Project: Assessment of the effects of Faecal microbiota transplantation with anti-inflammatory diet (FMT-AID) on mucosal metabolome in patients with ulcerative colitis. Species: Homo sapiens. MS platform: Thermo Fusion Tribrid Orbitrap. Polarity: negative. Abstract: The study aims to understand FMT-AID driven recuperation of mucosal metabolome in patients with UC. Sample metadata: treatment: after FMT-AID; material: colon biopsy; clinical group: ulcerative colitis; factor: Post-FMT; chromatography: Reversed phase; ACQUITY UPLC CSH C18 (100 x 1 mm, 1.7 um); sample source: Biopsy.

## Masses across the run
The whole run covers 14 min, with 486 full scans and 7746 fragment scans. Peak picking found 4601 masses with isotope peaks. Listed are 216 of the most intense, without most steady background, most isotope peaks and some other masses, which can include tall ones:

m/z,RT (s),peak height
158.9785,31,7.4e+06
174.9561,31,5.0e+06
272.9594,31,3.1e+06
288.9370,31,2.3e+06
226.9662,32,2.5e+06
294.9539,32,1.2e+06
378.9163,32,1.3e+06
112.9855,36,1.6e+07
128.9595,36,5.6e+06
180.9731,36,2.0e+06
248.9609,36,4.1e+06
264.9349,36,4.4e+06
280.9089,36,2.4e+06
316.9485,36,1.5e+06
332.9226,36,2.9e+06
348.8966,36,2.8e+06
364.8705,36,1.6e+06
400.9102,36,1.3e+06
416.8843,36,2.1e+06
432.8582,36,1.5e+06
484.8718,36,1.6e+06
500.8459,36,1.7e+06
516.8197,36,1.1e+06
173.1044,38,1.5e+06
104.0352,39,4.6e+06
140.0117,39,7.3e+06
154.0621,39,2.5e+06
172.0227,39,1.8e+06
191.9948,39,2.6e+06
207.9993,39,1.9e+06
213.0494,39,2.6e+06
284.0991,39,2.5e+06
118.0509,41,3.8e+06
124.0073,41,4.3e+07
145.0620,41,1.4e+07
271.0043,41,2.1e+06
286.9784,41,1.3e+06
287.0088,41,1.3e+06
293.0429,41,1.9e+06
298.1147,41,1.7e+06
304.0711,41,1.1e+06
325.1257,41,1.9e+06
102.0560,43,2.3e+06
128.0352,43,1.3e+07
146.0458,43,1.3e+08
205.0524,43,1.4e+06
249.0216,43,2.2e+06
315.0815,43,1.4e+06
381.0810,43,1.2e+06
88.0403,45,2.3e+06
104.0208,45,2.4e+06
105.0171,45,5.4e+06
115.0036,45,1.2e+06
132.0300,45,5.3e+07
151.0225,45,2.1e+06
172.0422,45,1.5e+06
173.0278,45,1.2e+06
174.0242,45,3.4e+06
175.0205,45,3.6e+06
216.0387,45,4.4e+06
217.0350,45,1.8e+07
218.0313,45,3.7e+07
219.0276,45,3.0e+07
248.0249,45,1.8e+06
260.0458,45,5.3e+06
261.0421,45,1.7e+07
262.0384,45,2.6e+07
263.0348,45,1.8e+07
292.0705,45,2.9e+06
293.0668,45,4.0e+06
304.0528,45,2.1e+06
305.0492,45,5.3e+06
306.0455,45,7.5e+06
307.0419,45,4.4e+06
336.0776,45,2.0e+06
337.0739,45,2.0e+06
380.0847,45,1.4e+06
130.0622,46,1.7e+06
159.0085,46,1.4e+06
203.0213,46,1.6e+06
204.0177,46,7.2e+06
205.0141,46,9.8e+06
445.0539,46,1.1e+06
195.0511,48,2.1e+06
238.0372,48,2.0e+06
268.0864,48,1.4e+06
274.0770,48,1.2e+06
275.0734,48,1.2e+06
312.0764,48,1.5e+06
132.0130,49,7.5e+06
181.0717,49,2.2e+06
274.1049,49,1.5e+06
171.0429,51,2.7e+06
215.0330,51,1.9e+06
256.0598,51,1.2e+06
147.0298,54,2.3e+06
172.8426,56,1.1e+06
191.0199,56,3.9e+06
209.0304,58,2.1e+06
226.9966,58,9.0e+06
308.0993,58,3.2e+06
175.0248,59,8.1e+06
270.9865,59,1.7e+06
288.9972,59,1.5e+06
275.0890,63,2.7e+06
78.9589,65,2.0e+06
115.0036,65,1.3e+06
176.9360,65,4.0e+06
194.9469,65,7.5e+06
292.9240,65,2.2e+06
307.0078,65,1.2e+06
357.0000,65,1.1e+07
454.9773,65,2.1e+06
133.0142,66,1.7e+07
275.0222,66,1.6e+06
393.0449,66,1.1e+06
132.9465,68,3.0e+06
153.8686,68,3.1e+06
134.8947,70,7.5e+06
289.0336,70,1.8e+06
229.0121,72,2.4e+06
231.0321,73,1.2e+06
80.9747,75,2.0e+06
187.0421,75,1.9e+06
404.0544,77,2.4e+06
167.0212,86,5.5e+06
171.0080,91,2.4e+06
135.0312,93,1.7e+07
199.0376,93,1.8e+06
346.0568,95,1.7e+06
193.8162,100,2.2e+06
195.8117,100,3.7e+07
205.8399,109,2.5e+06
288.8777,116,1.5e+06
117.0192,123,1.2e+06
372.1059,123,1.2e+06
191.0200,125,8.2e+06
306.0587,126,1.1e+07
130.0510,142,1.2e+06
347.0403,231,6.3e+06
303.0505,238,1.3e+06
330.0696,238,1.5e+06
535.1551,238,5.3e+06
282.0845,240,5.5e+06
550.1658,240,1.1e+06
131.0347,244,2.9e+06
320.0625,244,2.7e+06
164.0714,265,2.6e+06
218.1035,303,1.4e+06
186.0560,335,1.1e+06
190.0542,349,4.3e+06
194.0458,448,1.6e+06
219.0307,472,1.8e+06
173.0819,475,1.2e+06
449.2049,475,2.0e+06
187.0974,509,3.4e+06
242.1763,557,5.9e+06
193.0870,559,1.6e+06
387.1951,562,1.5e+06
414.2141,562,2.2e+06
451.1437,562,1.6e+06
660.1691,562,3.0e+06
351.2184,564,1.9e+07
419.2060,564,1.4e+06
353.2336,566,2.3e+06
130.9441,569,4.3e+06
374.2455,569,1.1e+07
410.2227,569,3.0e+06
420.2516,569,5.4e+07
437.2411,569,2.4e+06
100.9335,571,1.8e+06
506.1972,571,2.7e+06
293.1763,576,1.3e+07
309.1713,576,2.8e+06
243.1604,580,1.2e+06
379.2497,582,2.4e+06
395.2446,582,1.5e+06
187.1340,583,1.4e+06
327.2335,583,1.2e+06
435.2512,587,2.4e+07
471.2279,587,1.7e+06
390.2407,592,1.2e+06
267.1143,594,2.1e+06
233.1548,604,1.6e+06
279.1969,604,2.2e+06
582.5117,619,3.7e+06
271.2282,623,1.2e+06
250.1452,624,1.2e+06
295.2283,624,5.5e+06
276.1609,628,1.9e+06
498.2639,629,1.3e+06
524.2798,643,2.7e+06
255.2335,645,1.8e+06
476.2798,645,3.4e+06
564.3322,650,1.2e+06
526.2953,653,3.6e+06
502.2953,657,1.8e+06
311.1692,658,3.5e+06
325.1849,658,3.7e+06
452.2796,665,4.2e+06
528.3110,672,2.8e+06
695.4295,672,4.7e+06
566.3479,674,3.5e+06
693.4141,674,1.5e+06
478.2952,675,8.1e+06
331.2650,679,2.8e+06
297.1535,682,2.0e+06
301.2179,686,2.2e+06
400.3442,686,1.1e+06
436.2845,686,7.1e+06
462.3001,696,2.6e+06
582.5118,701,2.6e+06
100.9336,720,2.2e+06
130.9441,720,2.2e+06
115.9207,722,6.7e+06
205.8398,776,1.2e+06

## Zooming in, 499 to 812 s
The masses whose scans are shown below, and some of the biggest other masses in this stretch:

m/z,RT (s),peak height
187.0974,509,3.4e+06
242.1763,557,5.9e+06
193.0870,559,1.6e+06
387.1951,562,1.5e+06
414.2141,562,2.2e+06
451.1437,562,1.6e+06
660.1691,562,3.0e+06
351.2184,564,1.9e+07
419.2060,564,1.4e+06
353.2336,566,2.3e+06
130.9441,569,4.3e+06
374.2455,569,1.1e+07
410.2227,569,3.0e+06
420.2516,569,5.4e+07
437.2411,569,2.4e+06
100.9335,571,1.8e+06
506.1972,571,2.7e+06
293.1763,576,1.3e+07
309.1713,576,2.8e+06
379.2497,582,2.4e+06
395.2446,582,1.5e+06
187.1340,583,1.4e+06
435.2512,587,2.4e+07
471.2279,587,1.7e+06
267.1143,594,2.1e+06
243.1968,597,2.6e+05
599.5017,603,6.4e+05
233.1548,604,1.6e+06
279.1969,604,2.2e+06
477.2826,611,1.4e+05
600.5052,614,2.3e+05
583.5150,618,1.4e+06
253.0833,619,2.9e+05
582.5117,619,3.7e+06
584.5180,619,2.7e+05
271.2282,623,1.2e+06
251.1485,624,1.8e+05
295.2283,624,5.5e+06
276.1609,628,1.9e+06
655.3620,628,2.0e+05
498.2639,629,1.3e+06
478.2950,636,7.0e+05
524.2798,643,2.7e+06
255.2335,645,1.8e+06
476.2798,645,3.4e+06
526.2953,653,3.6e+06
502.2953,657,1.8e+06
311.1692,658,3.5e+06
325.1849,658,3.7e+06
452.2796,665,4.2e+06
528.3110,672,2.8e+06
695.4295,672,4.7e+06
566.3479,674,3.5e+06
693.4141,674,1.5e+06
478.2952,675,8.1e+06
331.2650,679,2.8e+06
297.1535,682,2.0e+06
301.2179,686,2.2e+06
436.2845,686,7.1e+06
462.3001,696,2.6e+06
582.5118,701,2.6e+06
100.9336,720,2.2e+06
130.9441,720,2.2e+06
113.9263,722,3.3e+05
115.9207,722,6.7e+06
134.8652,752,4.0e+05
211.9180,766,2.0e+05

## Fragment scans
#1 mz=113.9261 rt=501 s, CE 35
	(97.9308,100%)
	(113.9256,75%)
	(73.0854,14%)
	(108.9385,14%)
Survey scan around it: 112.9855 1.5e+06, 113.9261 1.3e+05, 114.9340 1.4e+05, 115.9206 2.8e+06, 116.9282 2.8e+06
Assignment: Likely inorganic or metal-containing ion. A better scan would help confirm this.

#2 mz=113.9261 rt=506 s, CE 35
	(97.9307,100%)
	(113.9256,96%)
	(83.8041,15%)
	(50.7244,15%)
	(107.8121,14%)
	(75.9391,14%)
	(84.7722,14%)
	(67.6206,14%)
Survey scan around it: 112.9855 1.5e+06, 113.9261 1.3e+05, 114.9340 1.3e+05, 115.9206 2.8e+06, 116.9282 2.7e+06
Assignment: Likely inorganic or metal-containing ion.

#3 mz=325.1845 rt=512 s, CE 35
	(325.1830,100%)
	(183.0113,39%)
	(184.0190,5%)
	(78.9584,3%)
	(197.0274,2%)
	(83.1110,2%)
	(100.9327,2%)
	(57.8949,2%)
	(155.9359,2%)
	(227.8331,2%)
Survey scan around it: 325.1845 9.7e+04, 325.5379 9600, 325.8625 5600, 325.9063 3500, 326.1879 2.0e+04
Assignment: Likely formula C18H30O3S ([M-H]-, ion C18H29O3S-). Class: Benzene and substituted derivatives.
Annotated peaks:
  325.1830 C18H29O3S- precursor
  197.0274 C9H9O3S-
  184.0190 C8H8O3S-•
  183.0113 C8H7O3S-
Structure candidates for C18H30O3S [M-H]-, most likely first:
  4-dodecan-6-ylbenzenesulfonic acid, CCCCCCC(CCCCC)c1ccc(S(=O)(=O)O)cc1, p=24%
  4-dodecan-3-ylbenzenesulfonic acid, CCCCCCCCCC(CC)c1ccc(S(=O)(=O)O)cc1, p=13%
  4-dodecan-5-ylbenzenesulfonic acid, CCCCCCCC(CCCC)c1ccc(S(=O)(=O)O)cc1, p=11%
  Dodecylbenzenesulfonic acid, CCCCCCCCCCCCc1ccc(S(=O)(=O)O)cc1, p=5%
  4-dodecan-4-ylbenzenesulfonic acid, CCCCCCCCC(CCC)c1ccc(S(=O)(=O)O)cc1, p=4%
  something else, p=43%

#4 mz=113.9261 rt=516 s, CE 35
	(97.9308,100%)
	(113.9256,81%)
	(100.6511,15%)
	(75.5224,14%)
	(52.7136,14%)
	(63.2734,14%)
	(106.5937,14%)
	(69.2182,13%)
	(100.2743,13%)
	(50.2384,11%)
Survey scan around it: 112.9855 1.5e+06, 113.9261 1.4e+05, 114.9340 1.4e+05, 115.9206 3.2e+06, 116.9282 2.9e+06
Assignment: Likely inorganic or metal-containing ion. A better scan would help confirm this.

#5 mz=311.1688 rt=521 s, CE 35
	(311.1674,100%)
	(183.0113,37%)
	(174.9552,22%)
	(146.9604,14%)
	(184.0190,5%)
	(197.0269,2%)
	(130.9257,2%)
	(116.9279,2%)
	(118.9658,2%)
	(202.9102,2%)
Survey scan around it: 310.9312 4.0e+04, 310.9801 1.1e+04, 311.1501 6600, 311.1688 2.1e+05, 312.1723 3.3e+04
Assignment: Composition C17H27O3S-; not identified further. Class: Benzene and substituted derivatives.
Annotated peaks:
  311.1674 C17H27O3S- precursor
  197.0269 C9H9O3S-
  184.0190 C8H8O3S-•
  183.0113 C8H7O3S-

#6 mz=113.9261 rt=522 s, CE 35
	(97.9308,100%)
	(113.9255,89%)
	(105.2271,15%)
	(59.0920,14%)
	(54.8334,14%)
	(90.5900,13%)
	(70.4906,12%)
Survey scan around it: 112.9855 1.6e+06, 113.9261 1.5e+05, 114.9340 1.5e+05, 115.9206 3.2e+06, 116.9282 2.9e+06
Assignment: Likely inorganic or metal-containing ion. A better scan would help confirm this.

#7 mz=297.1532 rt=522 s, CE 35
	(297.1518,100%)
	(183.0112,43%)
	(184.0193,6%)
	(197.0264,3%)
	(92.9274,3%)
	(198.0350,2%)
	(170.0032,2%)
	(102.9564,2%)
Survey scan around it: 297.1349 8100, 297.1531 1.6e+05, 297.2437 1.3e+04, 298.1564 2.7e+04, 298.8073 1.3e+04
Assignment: Likely formula C16H26O3S ([M-H]-, ion C16H25O3S-). Class: Benzene and substituted derivatives.
Annotated peaks:
  297.1518 C16H25O3S- precursor
  197.0264 C9H9O3S-
  184.0193 C8H8O3S-•
  183.0112 C8H7O3S-
Structure candidates for C16H26O3S [M-H]-, most likely first:
  4-decan-3-ylbenzenesulfonic acid, CCCCCCCC(CC)c1ccc(S(=O)(=O)O)cc1, p=19%
  4-decan-2-ylbenzenesulfonic acid, CCCCCCCCC(C)c1ccc(S(=O)(=O)O)cc1, p=7%
  4-decylbenzenesulfonic acid, CCCCCCCCCCc1ccc(S(=O)(=O)O)cc1, p=5%
  4-decan-5-ylbenzenesulfonic acid, CCCCCC(CCCC)c1ccc(S(=O)(=O)O)cc1, p=4%
  C10-LAS, CCCCCCC(CCC)c1ccc(S(=O)(=O)O)cc1, p=4%
  something else, p=61%

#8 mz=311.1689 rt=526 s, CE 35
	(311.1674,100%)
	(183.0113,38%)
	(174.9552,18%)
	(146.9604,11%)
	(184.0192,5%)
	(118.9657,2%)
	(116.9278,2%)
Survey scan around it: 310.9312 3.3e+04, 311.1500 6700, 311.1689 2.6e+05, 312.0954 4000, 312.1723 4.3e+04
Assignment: Composition C17H27O3S-; not identified further. Class: Benzene and substituted derivatives.
Annotated peaks:
  311.1674 C17H27O3S- precursor
  184.0192 C8H8O3S-•
  183.0113 C8H7O3S-

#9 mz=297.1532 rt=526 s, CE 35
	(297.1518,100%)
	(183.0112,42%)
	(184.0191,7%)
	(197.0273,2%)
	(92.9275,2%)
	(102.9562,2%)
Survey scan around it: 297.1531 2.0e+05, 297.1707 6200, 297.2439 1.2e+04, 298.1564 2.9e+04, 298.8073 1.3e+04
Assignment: Likely formula C16H26O3S ([M-H]-, ion C16H25O3S-). Class: Benzene and substituted derivatives.
Annotated peaks:
  297.1518 C16H25O3S- precursor
  197.0273 C9H9O3S-
  184.0191 C8H8O3S-•
  183.0112 C8H7O3S-
Structure candidates for C16H26O3S [M-H]-, most likely first:
  4-decan-3-ylbenzenesulfonic acid, CCCCCCCC(CC)c1ccc(S(=O)(=O)O)cc1, p=19%
  4-decan-2-ylbenzenesulfonic acid, CCCCCCCCC(C)c1ccc(S(=O)(=O)O)cc1, p=7%
  4-decylbenzenesulfonic acid, CCCCCCCCCCc1ccc(S(=O)(=O)O)cc1, p=5%
  4-decan-5-ylbenzenesulfonic acid, CCCCCC(CCCC)c1ccc(S(=O)(=O)O)cc1, p=4%
  C10-LAS, CCCCCCC(CCC)c1ccc(S(=O)(=O)O)cc1, p=4%
  something else, p=61%

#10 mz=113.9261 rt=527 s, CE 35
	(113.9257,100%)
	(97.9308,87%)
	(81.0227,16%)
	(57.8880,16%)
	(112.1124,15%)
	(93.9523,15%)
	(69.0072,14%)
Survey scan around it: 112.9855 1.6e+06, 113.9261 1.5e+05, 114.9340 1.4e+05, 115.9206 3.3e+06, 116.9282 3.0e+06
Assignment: Likely inorganic or metal-containing ion. A better scan would help confirm this.

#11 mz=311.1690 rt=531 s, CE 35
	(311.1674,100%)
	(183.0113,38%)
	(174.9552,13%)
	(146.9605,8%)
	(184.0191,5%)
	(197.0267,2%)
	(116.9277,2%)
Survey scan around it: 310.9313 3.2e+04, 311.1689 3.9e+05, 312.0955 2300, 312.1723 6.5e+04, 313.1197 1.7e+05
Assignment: Composition C17H27O3S-; not identified further. Class: Benzene and substituted derivatives.
Annotated peaks:
  311.1674 C17H27O3S- precursor
  197.0267 C9H9O3S-
  184.0191 C8H8O3S-•
  183.0113 C8H7O3S-

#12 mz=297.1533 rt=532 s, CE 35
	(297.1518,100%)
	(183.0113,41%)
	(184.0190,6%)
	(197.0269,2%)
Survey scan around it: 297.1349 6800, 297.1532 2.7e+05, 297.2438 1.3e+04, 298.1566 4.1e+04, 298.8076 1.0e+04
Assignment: Likely formula C16H26O3S ([M-H]-, ion C16H25O3S-). Class: Benzene and substituted derivatives.
Annotated peaks:
  297.1518 C16H25O3S- precursor
  197.0269 C9H9O3S-
  184.0190 C8H8O3S-•
  183.0113 C8H7O3S-
Structure candidates for C16H26O3S [M-H]-, most likely first:
  4-decan-3-ylbenzenesulfonic acid, CCCCCCCC(CC)c1ccc(S(=O)(=O)O)cc1, p=19%
  4-decan-2-ylbenzenesulfonic acid, CCCCCCCCC(C)c1ccc(S(=O)(=O)O)cc1, p=7%
  4-decylbenzenesulfonic acid, CCCCCCCCCCc1ccc(S(=O)(=O)O)cc1, p=5%
  4-decan-5-ylbenzenesulfonic acid, CCCCCC(CCCC)c1ccc(S(=O)(=O)O)cc1, p=4%
  C10-LAS, CCCCCCC(CCC)c1ccc(S(=O)(=O)O)cc1, p=4%
  something else, p=61%

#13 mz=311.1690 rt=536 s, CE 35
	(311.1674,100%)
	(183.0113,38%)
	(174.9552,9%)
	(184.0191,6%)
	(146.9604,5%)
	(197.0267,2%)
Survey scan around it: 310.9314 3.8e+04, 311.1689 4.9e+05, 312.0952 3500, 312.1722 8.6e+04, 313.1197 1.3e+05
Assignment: Composition C17H27O3S-; not identified further. Class: Benzene and substituted derivatives.
Annotated peaks:
  311.1674 C17H27O3S- precursor
  197.0267 C9H9O3S-
  184.0191 C8H8O3S-•
  183.0113 C8H7O3S-

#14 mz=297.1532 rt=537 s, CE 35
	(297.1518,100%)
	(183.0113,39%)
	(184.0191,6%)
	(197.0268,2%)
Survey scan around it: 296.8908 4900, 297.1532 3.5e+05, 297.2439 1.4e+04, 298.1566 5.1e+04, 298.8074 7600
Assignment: Likely formula C16H26O3S ([M-H]-, ion C16H25O3S-). Class: Benzene and substituted derivatives.
Annotated peaks:
  297.1518 C16H25O3S- precursor
  197.0268 C9H9O3S-
  184.0191 C8H8O3S-•
  183.0113 C8H7O3S-
Structure candidates for C16H26O3S [M-H]-, most likely first:
  4-decan-3-ylbenzenesulfonic acid, CCCCCCCC(CC)c1ccc(S(=O)(=O)O)cc1, p=19%
  4-decan-2-ylbenzenesulfonic acid, CCCCCCCCC(C)c1ccc(S(=O)(=O)O)cc1, p=7%
  4-decylbenzenesulfonic acid, CCCCCCCCCCc1ccc(S(=O)(=O)O)cc1, p=5%
  4-decan-5-ylbenzenesulfonic acid, CCCCCC(CCCC)c1ccc(S(=O)(=O)O)cc1, p=4%
  C10-LAS, CCCCCCC(CCC)c1ccc(S(=O)(=O)O)cc1, p=4%
  something else, p=61%

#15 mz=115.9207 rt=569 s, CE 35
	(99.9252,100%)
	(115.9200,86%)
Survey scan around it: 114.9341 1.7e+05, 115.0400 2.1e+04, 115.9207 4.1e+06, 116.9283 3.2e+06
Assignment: Likely inorganic or metal-containing ion. A better scan would help confirm this.

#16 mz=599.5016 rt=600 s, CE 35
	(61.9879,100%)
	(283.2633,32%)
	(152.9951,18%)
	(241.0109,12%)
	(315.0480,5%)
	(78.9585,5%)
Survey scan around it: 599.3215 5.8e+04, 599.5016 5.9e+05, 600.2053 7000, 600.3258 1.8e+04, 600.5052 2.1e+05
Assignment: Tentative formulas, best first: C34H67N2O6-, score 0.62.

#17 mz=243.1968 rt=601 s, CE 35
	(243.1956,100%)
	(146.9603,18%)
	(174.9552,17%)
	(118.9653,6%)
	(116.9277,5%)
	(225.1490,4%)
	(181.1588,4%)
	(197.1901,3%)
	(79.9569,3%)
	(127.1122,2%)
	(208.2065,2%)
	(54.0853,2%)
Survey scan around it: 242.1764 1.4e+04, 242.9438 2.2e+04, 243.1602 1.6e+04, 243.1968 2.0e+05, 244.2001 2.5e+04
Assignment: Likely inorganic or metal-containing ion.

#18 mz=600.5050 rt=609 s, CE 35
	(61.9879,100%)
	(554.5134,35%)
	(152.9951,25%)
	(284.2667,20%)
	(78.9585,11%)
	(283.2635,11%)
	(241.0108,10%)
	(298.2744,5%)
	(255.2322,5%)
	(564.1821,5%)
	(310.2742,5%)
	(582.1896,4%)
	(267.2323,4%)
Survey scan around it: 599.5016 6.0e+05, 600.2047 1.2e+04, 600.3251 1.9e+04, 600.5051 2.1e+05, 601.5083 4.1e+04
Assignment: Tentative formulas, best first: C35H70NO4S-, score 0.09.

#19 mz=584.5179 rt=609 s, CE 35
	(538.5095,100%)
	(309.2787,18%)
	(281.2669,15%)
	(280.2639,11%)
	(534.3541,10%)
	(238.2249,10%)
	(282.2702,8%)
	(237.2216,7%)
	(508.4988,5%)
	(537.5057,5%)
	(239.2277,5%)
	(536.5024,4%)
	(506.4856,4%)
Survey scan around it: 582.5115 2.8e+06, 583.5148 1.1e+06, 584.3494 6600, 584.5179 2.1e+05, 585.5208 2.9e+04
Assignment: Composition C35H68NO5-; not identified further. What was isolated is the M+2 isotope of that ion.

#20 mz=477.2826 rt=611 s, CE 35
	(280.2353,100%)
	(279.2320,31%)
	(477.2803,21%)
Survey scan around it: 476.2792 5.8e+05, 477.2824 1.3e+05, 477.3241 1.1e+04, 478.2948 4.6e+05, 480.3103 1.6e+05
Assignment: Composition C23H43NO7P-; not identified further. What was isolated is the M+1 isotope of that ion.

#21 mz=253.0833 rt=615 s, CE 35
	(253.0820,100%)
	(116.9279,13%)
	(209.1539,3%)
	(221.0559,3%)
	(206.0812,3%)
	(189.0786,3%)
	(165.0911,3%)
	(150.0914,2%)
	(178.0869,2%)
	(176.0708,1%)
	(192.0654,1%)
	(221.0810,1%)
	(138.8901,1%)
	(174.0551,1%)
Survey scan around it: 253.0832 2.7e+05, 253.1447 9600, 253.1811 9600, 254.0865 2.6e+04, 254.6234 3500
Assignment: Likely formula C11H14N2O5 ([M-H]-, ion C11H13N2O5-).

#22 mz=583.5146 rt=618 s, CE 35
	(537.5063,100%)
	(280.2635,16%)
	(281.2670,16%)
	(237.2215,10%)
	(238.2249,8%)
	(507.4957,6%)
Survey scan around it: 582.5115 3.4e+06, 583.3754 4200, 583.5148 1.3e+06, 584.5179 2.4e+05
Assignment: Composition C35H68NO5-; not identified further. What was isolated is the M+1 isotope of that ion.

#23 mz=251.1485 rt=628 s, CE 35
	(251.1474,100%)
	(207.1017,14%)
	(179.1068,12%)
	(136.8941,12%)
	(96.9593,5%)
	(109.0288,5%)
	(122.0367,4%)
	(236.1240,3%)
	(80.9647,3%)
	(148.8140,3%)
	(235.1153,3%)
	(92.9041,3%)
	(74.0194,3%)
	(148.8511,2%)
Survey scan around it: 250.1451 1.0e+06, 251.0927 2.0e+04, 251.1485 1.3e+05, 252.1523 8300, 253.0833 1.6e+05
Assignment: Composition C14H20NO3-; not identified further. What was isolated is the M+1 isotope of that ion.

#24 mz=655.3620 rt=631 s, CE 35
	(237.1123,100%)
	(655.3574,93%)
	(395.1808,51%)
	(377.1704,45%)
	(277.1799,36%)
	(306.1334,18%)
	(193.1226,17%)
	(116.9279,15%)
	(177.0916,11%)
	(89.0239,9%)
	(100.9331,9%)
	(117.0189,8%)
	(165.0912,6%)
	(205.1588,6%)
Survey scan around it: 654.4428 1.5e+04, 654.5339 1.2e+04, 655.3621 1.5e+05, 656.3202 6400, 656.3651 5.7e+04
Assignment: Likely formula C36H52N2O9 ([M-H]-, ion C36H51N2O9-). Class: Carboxylic acids and derivatives.
Annotated peaks:
  655.3574 C36H51N2O9- precursor
  395.1808 C19H27N2O7-
  377.1704 C19H25N2O6-
  306.1334 C16H20NO5-
  277.1799 C17H25O3-
  237.1123 C13H17O4-
  205.1588 C14H21O-
  193.1226 C12H17O2-
  177.0916 C11H13O2-
  165.0912 C10H13O2-
  117.0189 C4H5O4-
  89.0239 C3H5O3-

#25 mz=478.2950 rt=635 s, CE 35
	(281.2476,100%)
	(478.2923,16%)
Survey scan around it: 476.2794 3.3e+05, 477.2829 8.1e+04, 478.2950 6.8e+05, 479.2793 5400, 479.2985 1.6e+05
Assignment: Tentatively the lipid LPE 18:1 (C23H46NO7P, [M-H]-).
Annotated peaks:
  478.2923 C23H45NO7P- precursor
  281.2476 C18H33O2-

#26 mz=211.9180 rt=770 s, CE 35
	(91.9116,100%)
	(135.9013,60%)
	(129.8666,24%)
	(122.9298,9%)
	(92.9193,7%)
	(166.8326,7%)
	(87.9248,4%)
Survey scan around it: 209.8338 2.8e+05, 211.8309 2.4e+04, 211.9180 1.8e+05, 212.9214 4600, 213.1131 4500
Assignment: Likely inorganic or metal-containing ion.

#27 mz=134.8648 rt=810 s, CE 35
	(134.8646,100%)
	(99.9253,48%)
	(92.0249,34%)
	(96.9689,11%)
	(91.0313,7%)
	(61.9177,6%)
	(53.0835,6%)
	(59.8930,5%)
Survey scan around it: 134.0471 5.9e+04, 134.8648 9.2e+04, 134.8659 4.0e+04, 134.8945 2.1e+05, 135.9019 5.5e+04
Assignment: Likely inorganic or metal-containing ion. The spectrum may be mixed.

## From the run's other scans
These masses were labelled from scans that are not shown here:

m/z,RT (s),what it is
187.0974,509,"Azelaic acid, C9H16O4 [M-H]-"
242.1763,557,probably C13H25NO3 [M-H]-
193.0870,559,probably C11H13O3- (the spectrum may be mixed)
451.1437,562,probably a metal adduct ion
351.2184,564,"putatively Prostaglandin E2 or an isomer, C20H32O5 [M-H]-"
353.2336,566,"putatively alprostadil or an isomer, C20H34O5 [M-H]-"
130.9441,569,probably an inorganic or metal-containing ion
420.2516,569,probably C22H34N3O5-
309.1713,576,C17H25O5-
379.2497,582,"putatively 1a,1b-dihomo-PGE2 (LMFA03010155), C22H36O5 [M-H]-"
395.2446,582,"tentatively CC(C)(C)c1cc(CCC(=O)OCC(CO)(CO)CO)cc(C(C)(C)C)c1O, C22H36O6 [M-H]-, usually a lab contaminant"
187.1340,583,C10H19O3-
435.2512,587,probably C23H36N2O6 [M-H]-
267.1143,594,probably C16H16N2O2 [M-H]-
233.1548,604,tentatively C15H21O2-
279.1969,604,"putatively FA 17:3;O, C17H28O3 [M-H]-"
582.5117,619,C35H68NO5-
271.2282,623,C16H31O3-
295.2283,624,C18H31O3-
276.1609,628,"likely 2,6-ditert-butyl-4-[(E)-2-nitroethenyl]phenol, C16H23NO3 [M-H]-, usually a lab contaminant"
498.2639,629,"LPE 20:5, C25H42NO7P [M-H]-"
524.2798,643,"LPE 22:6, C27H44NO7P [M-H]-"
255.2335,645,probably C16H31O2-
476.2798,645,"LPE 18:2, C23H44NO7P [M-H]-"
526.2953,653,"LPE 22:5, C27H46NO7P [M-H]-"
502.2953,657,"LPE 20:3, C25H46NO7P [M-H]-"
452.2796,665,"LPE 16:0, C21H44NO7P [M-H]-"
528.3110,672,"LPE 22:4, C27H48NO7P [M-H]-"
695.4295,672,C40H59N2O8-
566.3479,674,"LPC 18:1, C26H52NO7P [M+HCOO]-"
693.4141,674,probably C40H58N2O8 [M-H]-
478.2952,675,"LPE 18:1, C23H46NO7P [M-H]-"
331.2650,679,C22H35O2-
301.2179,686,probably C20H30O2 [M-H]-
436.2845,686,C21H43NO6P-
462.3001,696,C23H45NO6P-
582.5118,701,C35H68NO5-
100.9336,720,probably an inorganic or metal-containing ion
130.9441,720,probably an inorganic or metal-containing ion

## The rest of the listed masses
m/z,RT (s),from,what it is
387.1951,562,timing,probably [M+Cl]- of the molecule that gives 351.2184 (putatively Prostaglandin E2 or an isomer)
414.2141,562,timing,probably [M+NO3]- of the molecule that gives 351.2184 (putatively Prostaglandin E2 or an isomer)
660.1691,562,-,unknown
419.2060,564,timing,probably [M-H+HCOONa]- of the molecule that gives 351.2184 (putatively Prostaglandin E2 or an isomer)
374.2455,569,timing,probably [M-H]- of the molecule that gives 420.2516 (C21H33N3O3)
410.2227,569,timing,probably [M+Cl]- of the molecule that gives 420.2516 (C21H33N3O3)
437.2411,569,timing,probably [M+NO3]- of the molecule that gives 420.2516 (C21H33N3O3)
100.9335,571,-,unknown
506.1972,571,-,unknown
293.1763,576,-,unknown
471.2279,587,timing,probably [M+Cl]- of the molecule that gives 435.2512 (C23H36N2O6)
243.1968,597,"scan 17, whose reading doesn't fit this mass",unknown
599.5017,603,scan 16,unknown
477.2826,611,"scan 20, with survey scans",probably an isotope peak of 476.2791
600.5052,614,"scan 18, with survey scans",probably an isotope peak of 599.5017
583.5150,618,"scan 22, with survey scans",probably an isotope peak of 582.5117
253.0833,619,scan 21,probably C11H14N2O5 [M-H]-
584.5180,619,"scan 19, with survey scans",probably an isotope peak of 582.5117
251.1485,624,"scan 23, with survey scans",probably an isotope peak of 250.1452
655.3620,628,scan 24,probably C36H52N2O9 [M-H]-
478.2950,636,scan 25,"tentatively LPE 18:1, C23H46NO7P [M-H]-"
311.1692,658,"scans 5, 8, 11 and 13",C17H27O3S-
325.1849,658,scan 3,probably C18H30O3S [M-H]-
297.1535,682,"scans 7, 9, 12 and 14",probably C16H26O3S [M-H]-
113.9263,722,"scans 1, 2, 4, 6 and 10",probably an inorganic or metal-containing ion
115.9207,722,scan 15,probably an inorganic or metal-containing ion
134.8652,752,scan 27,probably an inorganic or metal-containing ion
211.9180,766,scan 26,probably an inorganic or metal-containing ion

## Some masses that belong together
- At 564 s, 4 masses probably come from one molecule, putatively Prostaglandin E2 or an isomer (C20H32O5): 351.2184 [M-H]-, 387.1951 [M+Cl]-, 414.2141 [M+NO3]- and 419.2060 [M-H+HCOONa]-.
- At 569 s, 4 masses probably come from one molecule, C21H33N3O3: 420.2516 [M+HCOO]-, 374.2455 [M-H]-, 410.2227 [M+Cl]- and 437.2411 [M+NO3]-.
- At 587 s, 2 masses probably come from one molecule, C23H36N2O6: 435.2512 [M-H]- and 471.2279 [M+Cl]-.